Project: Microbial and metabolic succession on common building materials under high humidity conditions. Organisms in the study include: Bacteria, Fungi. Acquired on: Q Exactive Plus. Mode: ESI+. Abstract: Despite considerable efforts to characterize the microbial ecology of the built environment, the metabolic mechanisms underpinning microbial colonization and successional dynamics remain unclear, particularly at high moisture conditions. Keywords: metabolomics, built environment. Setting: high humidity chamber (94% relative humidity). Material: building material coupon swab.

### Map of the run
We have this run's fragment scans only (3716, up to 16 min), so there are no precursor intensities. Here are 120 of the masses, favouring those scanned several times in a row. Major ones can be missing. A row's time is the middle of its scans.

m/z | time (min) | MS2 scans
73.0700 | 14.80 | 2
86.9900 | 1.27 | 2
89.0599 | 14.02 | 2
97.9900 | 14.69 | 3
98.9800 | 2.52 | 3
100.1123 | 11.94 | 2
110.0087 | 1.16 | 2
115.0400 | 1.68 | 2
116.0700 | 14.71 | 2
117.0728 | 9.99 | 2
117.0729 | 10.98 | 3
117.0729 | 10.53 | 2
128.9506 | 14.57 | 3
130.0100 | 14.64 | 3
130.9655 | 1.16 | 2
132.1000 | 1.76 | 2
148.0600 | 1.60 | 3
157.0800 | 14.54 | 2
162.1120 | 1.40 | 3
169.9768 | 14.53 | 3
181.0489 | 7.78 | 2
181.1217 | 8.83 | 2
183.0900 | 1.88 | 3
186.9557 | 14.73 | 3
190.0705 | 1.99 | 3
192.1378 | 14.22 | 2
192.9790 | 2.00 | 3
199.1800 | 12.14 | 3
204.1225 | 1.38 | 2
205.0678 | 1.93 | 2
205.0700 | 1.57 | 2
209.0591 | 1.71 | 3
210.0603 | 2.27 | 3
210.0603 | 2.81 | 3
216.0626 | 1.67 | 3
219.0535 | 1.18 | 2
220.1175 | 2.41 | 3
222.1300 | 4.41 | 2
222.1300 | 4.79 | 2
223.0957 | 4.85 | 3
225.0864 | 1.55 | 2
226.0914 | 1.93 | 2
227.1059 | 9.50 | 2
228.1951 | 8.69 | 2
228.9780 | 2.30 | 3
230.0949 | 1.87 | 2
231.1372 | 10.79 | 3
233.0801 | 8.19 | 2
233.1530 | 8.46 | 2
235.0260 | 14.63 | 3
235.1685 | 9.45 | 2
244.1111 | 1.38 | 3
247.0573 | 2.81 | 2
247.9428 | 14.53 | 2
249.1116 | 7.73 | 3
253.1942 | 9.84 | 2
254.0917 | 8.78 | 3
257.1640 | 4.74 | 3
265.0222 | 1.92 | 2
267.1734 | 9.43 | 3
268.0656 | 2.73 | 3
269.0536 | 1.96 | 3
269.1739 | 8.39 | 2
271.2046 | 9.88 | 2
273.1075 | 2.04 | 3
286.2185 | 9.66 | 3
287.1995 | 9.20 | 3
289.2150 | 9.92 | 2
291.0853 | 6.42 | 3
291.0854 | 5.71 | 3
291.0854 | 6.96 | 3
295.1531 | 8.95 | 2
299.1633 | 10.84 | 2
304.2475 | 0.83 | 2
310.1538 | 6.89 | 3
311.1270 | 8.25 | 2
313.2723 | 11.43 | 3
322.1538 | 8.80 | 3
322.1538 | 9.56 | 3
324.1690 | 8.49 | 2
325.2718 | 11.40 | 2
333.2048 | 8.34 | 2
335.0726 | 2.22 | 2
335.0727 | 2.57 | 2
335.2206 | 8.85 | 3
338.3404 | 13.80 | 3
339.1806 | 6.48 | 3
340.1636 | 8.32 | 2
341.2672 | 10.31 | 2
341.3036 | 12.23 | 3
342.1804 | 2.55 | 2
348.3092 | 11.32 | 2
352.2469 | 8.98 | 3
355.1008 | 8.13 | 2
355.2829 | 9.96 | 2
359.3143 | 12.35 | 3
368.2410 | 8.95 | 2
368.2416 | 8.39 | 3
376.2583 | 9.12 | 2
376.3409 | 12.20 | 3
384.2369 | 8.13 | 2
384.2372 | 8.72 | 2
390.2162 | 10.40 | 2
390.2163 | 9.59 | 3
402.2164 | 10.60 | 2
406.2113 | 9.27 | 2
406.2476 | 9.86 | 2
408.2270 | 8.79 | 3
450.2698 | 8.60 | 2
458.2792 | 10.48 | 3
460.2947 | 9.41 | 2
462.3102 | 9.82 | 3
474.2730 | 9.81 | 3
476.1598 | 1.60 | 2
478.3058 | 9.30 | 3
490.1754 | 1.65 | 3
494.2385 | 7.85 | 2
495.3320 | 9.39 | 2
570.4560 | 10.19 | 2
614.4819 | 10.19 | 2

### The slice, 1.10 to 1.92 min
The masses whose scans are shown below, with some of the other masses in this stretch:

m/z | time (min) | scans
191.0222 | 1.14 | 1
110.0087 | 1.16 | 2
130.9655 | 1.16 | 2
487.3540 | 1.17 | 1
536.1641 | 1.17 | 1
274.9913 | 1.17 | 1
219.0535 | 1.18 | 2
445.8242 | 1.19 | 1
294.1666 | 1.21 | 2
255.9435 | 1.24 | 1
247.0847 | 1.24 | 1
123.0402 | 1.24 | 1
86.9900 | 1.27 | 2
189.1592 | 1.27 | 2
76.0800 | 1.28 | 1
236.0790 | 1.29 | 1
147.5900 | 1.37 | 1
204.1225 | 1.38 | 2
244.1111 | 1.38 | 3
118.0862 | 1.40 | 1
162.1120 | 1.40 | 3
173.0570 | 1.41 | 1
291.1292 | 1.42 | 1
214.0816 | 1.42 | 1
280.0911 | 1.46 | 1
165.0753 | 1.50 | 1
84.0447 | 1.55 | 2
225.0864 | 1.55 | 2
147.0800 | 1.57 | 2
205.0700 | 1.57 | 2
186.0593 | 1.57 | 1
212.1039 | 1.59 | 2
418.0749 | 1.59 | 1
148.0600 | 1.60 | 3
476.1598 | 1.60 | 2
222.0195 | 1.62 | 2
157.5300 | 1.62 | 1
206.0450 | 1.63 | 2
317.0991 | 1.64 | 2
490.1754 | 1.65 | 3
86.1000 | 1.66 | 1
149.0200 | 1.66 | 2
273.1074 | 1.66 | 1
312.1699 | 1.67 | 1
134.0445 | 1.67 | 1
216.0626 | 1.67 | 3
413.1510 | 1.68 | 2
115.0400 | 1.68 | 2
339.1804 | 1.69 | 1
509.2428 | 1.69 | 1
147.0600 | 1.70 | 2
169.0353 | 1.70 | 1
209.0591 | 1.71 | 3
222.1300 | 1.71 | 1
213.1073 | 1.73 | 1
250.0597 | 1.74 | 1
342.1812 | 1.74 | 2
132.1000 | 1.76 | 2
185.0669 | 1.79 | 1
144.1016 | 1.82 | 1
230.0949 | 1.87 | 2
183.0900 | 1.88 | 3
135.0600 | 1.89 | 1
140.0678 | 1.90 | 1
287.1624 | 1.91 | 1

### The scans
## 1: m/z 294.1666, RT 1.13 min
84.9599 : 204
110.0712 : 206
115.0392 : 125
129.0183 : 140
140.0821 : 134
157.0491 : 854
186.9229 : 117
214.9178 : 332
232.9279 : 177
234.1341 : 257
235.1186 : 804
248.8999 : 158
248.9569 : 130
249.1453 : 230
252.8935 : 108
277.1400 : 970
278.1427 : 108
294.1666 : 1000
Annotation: Likely formula C12H19N7O2 ([M+H]+, ion C12H20N7O2+). A better scan would help confirm this. Confidence 0.74.
Possible structures for C12H19N7O2 [M+H]+ (probability): N=C(N)NCCCC1NC(=O)C(Cc2cnc[nH]2)NC1=O (in silico), p=0.15; other, p=0.85
Peaks: m/z 110.0712 C5H8N3+; m/z 140.0821 C6H10N3O+; m/z 234.1341 C11H16N5O+ (CH4N2O lost); m/z 235.1186 C11H15N4O2+ (CH5N3 lost); m/z 249.1453 C11H17N6O+ (CH3NO lost); m/z 277.1400 C12H17N6O2+ (NH3 lost); m/z 294.1666 C12H20N7O2+ precursor

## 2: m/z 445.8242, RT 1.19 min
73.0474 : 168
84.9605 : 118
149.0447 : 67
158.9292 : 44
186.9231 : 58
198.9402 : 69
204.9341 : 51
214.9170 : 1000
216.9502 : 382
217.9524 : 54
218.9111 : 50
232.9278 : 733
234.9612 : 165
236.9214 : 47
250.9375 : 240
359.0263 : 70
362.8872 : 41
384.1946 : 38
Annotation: Likely inorganic or metal-containing ion. Confidence 0.80.

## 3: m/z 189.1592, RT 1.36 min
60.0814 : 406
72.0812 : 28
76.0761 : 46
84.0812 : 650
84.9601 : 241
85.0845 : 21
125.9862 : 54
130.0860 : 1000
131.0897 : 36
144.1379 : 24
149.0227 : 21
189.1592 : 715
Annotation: C9H20N2O2, seen as [M+H]+. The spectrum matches Nepsilon,nepsilon,nepsilon-trimethyllysine, C[N+](C)(C)CCCCC(N)C(=O)[O-] (MSI level 2).
Peaks: m/z 60.0814 C3H10N+ protonated trimethylamine; m/z 84.0812 C5H10N+; m/z 130.0860 C6H12NO2+ (C3H9N lost); m/z 144.1379 C8H18NO+ (CH3NO lost); m/z 189.1592 C9H21N2O2+ precursor

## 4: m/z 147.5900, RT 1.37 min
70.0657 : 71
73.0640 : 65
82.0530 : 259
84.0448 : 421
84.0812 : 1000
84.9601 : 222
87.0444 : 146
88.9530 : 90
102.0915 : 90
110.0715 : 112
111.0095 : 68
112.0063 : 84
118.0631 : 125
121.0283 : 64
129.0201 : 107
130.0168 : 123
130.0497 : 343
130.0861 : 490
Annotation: No formula scored well. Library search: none.

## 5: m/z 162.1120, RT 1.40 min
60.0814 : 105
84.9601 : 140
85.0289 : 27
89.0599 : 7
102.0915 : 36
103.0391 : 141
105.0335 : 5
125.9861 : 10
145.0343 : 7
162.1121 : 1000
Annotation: Ion formula C7H16NO3+; adduct and structure open. Confidence 1.00.
Peaks: m/z 60.0814 C3H10N+; m/z 85.0289 C4H5O2+; m/z 89.0599 C4H9O2+ (C3H7NO lost); m/z 102.0915 C5H12NO+ (C2H4O2 lost); m/z 103.0391 C4H7O3+ (C3H9N lost); m/z 162.1121 C7H16NO3+ precursor

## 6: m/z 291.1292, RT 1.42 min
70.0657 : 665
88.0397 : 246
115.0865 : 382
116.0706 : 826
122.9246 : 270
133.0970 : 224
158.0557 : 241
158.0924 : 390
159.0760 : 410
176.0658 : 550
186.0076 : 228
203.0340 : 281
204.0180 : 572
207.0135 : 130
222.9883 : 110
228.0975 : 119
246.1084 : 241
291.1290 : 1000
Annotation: C10H18N4O6, seen as [M+H]+; assigned to Argininosuccinic acid, N=C(NCCCC(N)C(=O)O)NC(CC(=O)O)C(=O)O. Confidence 0.95.
Possible structures for C10H18N4O6 [M+H]+ (probability): Argininosuccinic acid, N=C(NCCCC(N)C(=O)O)NC(CC(=O)O)C(=O)O, p=0.95; other, p=0.05
Peaks: m/z 70.0657 C4H8N+; m/z 88.0397 C3H6NO2+; m/z 115.0865 C5H11N2O+; m/z 116.0706 C5H10NO2+; m/z 133.0970 C5H13N2O2+; m/z 158.0557 C5H8N3O3+; m/z 158.0924 C6H12N3O2+; m/z 159.0760 C6H11N2O3+; m/z 176.0658 C5H10N3O4+; m/z 228.0975 C9H14N3O4+ (CH5NO2 lost); m/z 246.1084 C9H16N3O5+ (CH3NO lost); m/z 291.1290 C10H19N4O6+ precursor

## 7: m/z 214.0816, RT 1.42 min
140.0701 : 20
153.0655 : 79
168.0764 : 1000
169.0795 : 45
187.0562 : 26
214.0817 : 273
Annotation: Likely formula C8H11N3O4 ([M+H]+, ion C8H12N3O4+). Confidence 0.98. Class: Carboxylic acids and derivatives.
Peaks: m/z 153.0655 C7H9N2O2+ (CH3NO2 lost); m/z 168.0764 C7H10N3O2+ (CH2O2 lost); m/z 214.0817 C8H12N3O4+ precursor

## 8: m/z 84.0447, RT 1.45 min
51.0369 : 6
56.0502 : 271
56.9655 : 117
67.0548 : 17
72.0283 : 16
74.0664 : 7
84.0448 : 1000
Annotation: Ion formula C4H6NO+; adduct and structure open. Possibly formed in the source. Confidence 0.99.
Peaks: m/z 56.0502 C3H6N+ (CO lost); m/z 84.0448 C4H6NO+ precursor

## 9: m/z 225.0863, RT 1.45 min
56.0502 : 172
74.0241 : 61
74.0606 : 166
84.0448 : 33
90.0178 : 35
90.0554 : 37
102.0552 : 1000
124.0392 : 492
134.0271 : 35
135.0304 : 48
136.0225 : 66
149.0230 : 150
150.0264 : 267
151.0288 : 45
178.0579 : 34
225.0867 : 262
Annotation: Ion formula C10H13N2O4+; adduct and structure open. Confidence 1.00.
Peaks: m/z 56.0502 C3H6N+; m/z 74.0241 C2H4NO2+; m/z 74.0606 C3H8NO+; m/z 102.0552 C4H8NO2+; m/z 124.0392 C6H6NO2+; m/z 149.0230 C8H5O3+ (C2H8N2O lost); m/z 225.0867 C10H13N2O4+ precursor

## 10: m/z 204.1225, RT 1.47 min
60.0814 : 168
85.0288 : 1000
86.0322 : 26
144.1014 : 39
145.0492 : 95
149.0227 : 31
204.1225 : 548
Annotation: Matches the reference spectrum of Acetylcarnitine. Formula C9H18NO4, ion [M]+, structure CC(=O)OC(CC(=O)O)C[N+](C)(C)C. Isomers are not excluded.
Peaks: m/z 60.0814 C3H10N+ protonated trimethylamine; m/z 85.0288 C4H5O2+ acylcarnitine marker; m/z 144.1014 C7H14NO2+ (C2H4O2 lost); m/z 145.0492 C6H9O4+ (C3H9N lost); m/z 204.1225 C9H18NO4+ precursor

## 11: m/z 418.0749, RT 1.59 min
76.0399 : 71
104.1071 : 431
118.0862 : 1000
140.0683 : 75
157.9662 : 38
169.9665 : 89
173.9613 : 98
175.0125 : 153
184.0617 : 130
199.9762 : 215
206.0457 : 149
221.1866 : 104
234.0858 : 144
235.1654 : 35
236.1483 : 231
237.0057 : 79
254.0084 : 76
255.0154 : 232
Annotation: By mass alone: 118.0862 C5H12NO2+, 104.1071 C5H14NO+, 76.0399 C2H6NO2+. Possible markers: 104.1071 (choline). No formula scored well. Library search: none.

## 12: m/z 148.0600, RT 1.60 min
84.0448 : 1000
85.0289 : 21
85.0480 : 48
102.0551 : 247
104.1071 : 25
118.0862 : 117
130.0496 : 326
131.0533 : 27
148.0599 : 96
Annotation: Level 2: glutamic acid | C5H9NO4 | [M+H]+ | NC(CCC(=O)O)C(=O)O.
Peaks: m/z 84.0448 C4H6NO+ (CH2O2 + H2O lost); m/z 85.0289 C4H5O2+ (CH5NO2 lost); m/z 102.0551 C4H8NO2+ (CH2O2 lost); m/z 130.0496 C5H8NO3+ (H2O lost); m/z 148.0599 C5H10NO4+ precursor

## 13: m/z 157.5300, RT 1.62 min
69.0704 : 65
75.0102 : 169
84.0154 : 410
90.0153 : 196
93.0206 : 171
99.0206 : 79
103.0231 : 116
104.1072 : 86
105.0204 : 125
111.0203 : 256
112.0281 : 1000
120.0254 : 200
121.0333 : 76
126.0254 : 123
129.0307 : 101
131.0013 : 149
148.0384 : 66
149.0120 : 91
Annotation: No formula scored well. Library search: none.

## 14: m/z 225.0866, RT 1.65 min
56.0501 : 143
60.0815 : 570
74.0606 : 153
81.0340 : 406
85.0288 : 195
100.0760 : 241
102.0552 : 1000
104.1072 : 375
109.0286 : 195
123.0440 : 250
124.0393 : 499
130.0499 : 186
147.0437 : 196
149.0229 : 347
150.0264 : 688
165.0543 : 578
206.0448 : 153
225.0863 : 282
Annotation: Ion formula C10H13N2O4+; adduct and structure open. Confidence 0.97.
Peaks: m/z 56.0501 C3H6N+; m/z 74.0606 C3H8NO+; m/z 81.0340 C5H5O+; m/z 85.0288 C4H5O2+; m/z 100.0760 C5H10NO+; m/z 102.0552 C4H8NO2+; m/z 109.0286 C6H5O2+; m/z 123.0440 C7H7O2+; m/z 124.0393 C6H6NO2+; m/z 130.0499 C5H8NO3+ (C5H5NO lost); m/z 147.0437 C9H7O2+ (CH6N2O2 lost); m/z 149.0229 C8H5O3+ (C2H8N2O lost); m/z 165.0543 C9H9O3+ (CH4N2O lost); m/z 225.0863 C10H13N2O4+ precursor

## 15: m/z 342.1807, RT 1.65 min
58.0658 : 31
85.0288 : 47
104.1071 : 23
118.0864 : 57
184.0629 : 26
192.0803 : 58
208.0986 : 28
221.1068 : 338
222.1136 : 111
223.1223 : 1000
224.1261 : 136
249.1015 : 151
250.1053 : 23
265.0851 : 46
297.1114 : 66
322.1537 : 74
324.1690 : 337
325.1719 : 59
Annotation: Likely formula C19H23N3O3 ([M+H]+, ion C19H24N3O3+). Confidence 0.94.
Peaks: m/z 85.0288 C4H5O2+; m/z 118.0864 C5H12NO2+; m/z 192.0803 C14H10N+; m/z 221.1068 C15H13N2+; m/z 223.1223 C15H15N2+; m/z 249.1015 C16H13N2O+; m/z 324.1690 C19H22N3O2+ (H2O lost)

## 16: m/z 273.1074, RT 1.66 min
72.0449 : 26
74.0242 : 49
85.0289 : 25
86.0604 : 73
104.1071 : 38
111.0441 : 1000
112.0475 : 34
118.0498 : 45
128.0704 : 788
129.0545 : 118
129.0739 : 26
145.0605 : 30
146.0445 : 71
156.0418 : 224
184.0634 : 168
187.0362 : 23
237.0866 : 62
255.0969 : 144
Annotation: Likely formula C11H16N2O6 ([M+H]+, ion C11H17N2O6+). Confidence 0.74. Class: Carboxylic acids and derivatives.
Peaks: m/z 74.0242 C2H4NO2+; m/z 86.0604 C4H8NO+; m/z 111.0441 C6H7O2+; m/z 118.0498 C4H8NO3+; m/z 128.0704 C6H10NO2+; m/z 129.0545 C6H9O3+; m/z 146.0445 C5H8NO4+; m/z 156.0418 C7H8O4+•; m/z 184.0634 C11H8N2O+•; m/z 237.0866 C11H13N2O4+ (2 H2O lost); m/z 255.0969 C11H15N2O5+ (H2O lost)

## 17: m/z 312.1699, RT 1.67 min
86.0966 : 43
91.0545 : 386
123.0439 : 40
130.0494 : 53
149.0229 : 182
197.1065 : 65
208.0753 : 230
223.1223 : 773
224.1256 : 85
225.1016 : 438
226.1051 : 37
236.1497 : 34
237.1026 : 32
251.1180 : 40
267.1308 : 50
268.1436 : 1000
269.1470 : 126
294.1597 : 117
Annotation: Ion formula C18H22N3O2+; adduct and structure open. Confidence 1.00.
Peaks: m/z 86.0966 C5H12N+; m/z 91.0545 C7H7+; m/z 197.1065 C13H13N2+; m/z 208.0753 C14H10NO+; m/z 223.1223 C15H15N2+ (C3H7NO2 lost); m/z 225.1016 C14H13N2O+ (C4H9NO lost); m/z 251.1180 C16H15N2O+ (C2H7NO lost); m/z 268.1436 C16H18N3O+ (C2H4O lost); m/z 294.1597 C18H20N3O+ (H2O lost)

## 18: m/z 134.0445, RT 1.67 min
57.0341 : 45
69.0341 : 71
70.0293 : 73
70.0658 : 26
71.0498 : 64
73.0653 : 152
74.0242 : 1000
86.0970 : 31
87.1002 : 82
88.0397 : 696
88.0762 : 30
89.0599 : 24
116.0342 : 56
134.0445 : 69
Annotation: Ion formula C4H8NO4+; adduct and structure open. Confidence 1.00. Class: Carboxylic acids and derivatives.
Peaks: m/z 57.0341 C3H5O+ (CH3NO3 lost); m/z 70.0293 C3H4NO+ (CH2O2 + H2O lost); m/z 74.0242 C2H4NO2+ (C2H4O2 lost); m/z 88.0397 C3H6NO2+ (CH2O2 lost); m/z 116.0342 C4H6NO3+ (H2O lost); m/z 134.0445 C4H8NO4+ precursor

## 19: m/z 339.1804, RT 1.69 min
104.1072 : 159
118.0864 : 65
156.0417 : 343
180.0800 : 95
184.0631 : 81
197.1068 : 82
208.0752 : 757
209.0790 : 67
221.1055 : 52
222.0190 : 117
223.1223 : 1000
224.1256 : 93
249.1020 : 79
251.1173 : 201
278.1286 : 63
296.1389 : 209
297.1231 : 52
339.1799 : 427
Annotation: Likely formula C19H22N4O2 ([M+H]+, ion C19H23N4O2+). Confidence 0.86.
Possible structures for C19H22N4O2 [M+H]+ (probability): CN1CC(C(=O)NC2NCCO2)C=C2c3cccc4[nH]cc(c34)CC21, p=0.24; CN(CC(N)=O)C(=O)C1C=C2c3cccc4[nH]cc(c34)CC2N(C)C1 (in silico), p=0.05; CC(NC(=O)C1C=C2c3cccc4[nH]cc(c34)CC2N(C)C1)C(N)=O (in silico), p=0.04; other, p=0.67
Peaks: m/z 104.1072 C5H14NO+; m/z 118.0864 C5H12NO2+; m/z 180.0800 C13H10N+; m/z 197.1068 C13H13N2+; m/z 208.0752 C14H10NO+; m/z 223.1223 C15H15N2+; m/z 249.1020 C16H13N2O+ (C3H10N2O lost); m/z 251.1173 C16H15N2O+ (C3H8N2O lost); m/z 278.1286 C17H16N3O+ (C2H7NO lost); m/z 296.1389 C17H18N3O2+ (C2H5N lost); m/z 339.1799 C19H23N4O2+ precursor

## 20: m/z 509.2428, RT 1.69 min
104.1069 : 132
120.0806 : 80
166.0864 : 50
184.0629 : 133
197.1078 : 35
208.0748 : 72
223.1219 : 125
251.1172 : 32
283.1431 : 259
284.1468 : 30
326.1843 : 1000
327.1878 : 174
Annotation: By mass alone: 120.0806 C8H10N+, 104.1069 C5H14NO+. No formula scored well. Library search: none.

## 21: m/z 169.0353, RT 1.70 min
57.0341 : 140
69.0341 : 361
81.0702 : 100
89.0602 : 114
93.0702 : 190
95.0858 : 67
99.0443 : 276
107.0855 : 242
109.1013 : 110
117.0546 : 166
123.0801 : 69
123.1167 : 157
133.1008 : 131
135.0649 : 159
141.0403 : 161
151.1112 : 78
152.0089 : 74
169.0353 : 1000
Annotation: Likely formula C5H4N4O3 ([M+H]+, ion C5H5N4O3+).

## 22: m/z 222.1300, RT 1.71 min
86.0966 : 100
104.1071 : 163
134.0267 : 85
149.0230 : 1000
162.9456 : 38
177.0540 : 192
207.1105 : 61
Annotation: By mass alone: 86.0966 C5H12N+. No formula scored well. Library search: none.

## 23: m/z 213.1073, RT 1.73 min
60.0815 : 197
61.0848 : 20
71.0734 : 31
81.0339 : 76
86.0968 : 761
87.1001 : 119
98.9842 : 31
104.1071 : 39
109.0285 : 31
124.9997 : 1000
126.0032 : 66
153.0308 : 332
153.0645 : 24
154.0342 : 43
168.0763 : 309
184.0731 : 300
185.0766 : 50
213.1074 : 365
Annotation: Likely 2-[ethoxy(hydroxy)phosphoryl]oxyethyl-trimethylazanium, CCOP(=O)(O)OCC[N+](C)(C)C (C7H19NO4P, [M]+). What was isolated is the M+1 isotope of that ion. Confidence 0.74.

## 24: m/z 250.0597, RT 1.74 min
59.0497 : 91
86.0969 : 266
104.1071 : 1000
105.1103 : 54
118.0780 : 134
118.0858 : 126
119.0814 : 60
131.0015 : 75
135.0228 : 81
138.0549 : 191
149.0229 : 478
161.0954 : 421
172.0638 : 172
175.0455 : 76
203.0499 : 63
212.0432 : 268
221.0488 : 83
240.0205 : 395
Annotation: Ion formula C7H18KNO4P+; adduct and structure open. Another ion of the same compound would help confirm this. Confidence 0.92.
Peaks: m/z 59.0497 C3H7O+; m/z 86.0969 C5H12N+; m/z 104.1071 C5H14NO+

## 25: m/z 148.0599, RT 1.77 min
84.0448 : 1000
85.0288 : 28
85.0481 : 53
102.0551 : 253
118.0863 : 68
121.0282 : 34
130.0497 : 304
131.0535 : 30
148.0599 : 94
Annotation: Level 2: glutamic acid | C5H9NO4 | [M+H]+ | NC(CCC(=O)O)C(=O)O.
Peaks: m/z 84.0448 C4H6NO+ (CH2O2 + H2O lost); m/z 85.0288 C4H5O2+ (CH5NO2 lost); m/z 102.0551 C4H8NO2+ (CH2O2 lost); m/z 130.0497 C5H8NO3+ (H2O lost); m/z 148.0599 C5H10NO4+ precursor

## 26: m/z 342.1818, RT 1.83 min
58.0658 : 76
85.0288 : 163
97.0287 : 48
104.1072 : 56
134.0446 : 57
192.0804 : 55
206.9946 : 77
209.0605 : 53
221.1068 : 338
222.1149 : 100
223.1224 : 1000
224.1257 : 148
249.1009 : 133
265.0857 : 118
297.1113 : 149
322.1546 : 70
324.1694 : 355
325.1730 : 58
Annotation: Likely formula C19H23N3O3 ([M+H]+, ion C19H24N3O3+). Confidence 0.91.
Peaks: m/z 58.0658 C3H8N+; m/z 85.0288 C4H5O2+; m/z 97.0287 C5H5O2+; m/z 104.1072 C5H14NO+; m/z 192.0804 C14H10N+; m/z 209.0605 C14H9O2+; m/z 221.1068 C15H13N2+; m/z 222.1149 C15H14N2+•; m/z 223.1224 C15H15N2+; m/z 249.1009 C16H13N2O+; m/z 324.1694 C19H22N3O2+ (H2O lost)

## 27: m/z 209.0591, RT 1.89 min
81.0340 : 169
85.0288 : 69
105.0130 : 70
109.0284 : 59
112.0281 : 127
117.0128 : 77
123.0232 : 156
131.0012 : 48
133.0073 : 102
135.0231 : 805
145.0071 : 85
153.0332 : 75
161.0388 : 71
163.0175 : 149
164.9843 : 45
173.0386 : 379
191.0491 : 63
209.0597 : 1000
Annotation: Level 4: C14H9O2+.
Peaks: m/z 109.0284 C6H5O2+; m/z 209.0597 C14H9O2+ precursor

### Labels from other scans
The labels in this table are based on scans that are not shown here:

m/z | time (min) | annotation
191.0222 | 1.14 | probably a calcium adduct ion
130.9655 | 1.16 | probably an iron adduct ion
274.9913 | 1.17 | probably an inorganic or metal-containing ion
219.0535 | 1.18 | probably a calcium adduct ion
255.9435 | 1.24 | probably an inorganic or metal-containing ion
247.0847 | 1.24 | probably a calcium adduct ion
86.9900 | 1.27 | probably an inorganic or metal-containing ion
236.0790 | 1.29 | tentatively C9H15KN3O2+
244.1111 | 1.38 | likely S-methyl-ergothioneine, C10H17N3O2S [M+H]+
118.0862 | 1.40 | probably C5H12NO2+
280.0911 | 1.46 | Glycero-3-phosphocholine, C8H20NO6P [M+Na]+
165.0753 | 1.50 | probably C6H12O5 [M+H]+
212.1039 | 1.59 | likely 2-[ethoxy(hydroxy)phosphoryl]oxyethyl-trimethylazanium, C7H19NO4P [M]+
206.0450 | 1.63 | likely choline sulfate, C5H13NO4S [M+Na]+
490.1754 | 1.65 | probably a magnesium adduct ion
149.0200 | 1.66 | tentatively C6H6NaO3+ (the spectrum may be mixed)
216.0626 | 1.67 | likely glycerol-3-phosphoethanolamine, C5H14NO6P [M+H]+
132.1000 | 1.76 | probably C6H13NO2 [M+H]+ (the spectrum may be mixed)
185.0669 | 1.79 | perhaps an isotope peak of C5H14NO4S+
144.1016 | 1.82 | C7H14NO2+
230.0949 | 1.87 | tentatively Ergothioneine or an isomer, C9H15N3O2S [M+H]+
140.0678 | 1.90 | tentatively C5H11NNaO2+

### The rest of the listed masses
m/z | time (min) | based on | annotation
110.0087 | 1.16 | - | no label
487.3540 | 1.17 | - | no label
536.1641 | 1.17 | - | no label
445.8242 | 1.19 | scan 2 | probably an inorganic or metal-containing ion
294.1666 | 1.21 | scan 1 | probably C12H19N7O2 [M+H]+
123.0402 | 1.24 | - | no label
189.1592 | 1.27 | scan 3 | putatively Nepsilon,nepsilon,nepsilon-trimethyllysine, C9H20N2O2 [M+H]+
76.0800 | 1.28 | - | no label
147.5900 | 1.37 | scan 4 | no label
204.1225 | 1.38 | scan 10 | putatively Acetylcarnitine, C9H18NO4 [M]+
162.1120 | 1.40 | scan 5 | C7H16NO3+
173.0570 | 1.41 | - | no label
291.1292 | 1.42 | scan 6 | Argininosuccinic acid, C10H18N4O6 [M+H]+
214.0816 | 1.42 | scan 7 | probably C8H11N3O4 [M+H]+
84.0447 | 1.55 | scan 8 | C4H6NO+
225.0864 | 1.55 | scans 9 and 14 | C10H13N2O4+
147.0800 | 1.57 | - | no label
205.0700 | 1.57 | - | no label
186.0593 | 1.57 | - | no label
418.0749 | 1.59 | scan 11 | no label
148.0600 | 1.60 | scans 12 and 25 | putatively glutamic acid, C5H9NO4 [M+H]+
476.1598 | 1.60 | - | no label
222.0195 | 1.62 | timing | probably [M+K]+ of the molecule that gives 206.0450 (likely choline sulfate)
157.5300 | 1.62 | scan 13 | no label
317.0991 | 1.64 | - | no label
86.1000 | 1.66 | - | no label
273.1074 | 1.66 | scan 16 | probably C11H16N2O6 [M+H]+
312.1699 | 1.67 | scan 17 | C18H22N3O2+
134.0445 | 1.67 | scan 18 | C4H8NO4+
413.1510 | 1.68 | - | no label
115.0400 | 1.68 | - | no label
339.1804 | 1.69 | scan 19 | probably C19H22N4O2 [M+H]+
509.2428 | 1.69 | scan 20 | no label
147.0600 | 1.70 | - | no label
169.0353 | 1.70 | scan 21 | probably C5H4N4O3 [M+H]+
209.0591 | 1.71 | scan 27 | C14H9O2+
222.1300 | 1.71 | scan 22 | no label
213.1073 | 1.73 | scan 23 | perhaps an isotope peak of C7H19NO4P+
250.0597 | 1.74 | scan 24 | probably C7H18KNO4P+
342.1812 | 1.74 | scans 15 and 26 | probably C19H23N3O3 [M+H]+
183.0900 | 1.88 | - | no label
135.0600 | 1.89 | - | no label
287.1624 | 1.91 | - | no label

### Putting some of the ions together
- At 1.63 min, 2 masses probably come from one molecule, likely choline sulfate (C5H13NO4S): 206.0450 [M+Na]+ and 222.0195 [M+K]+.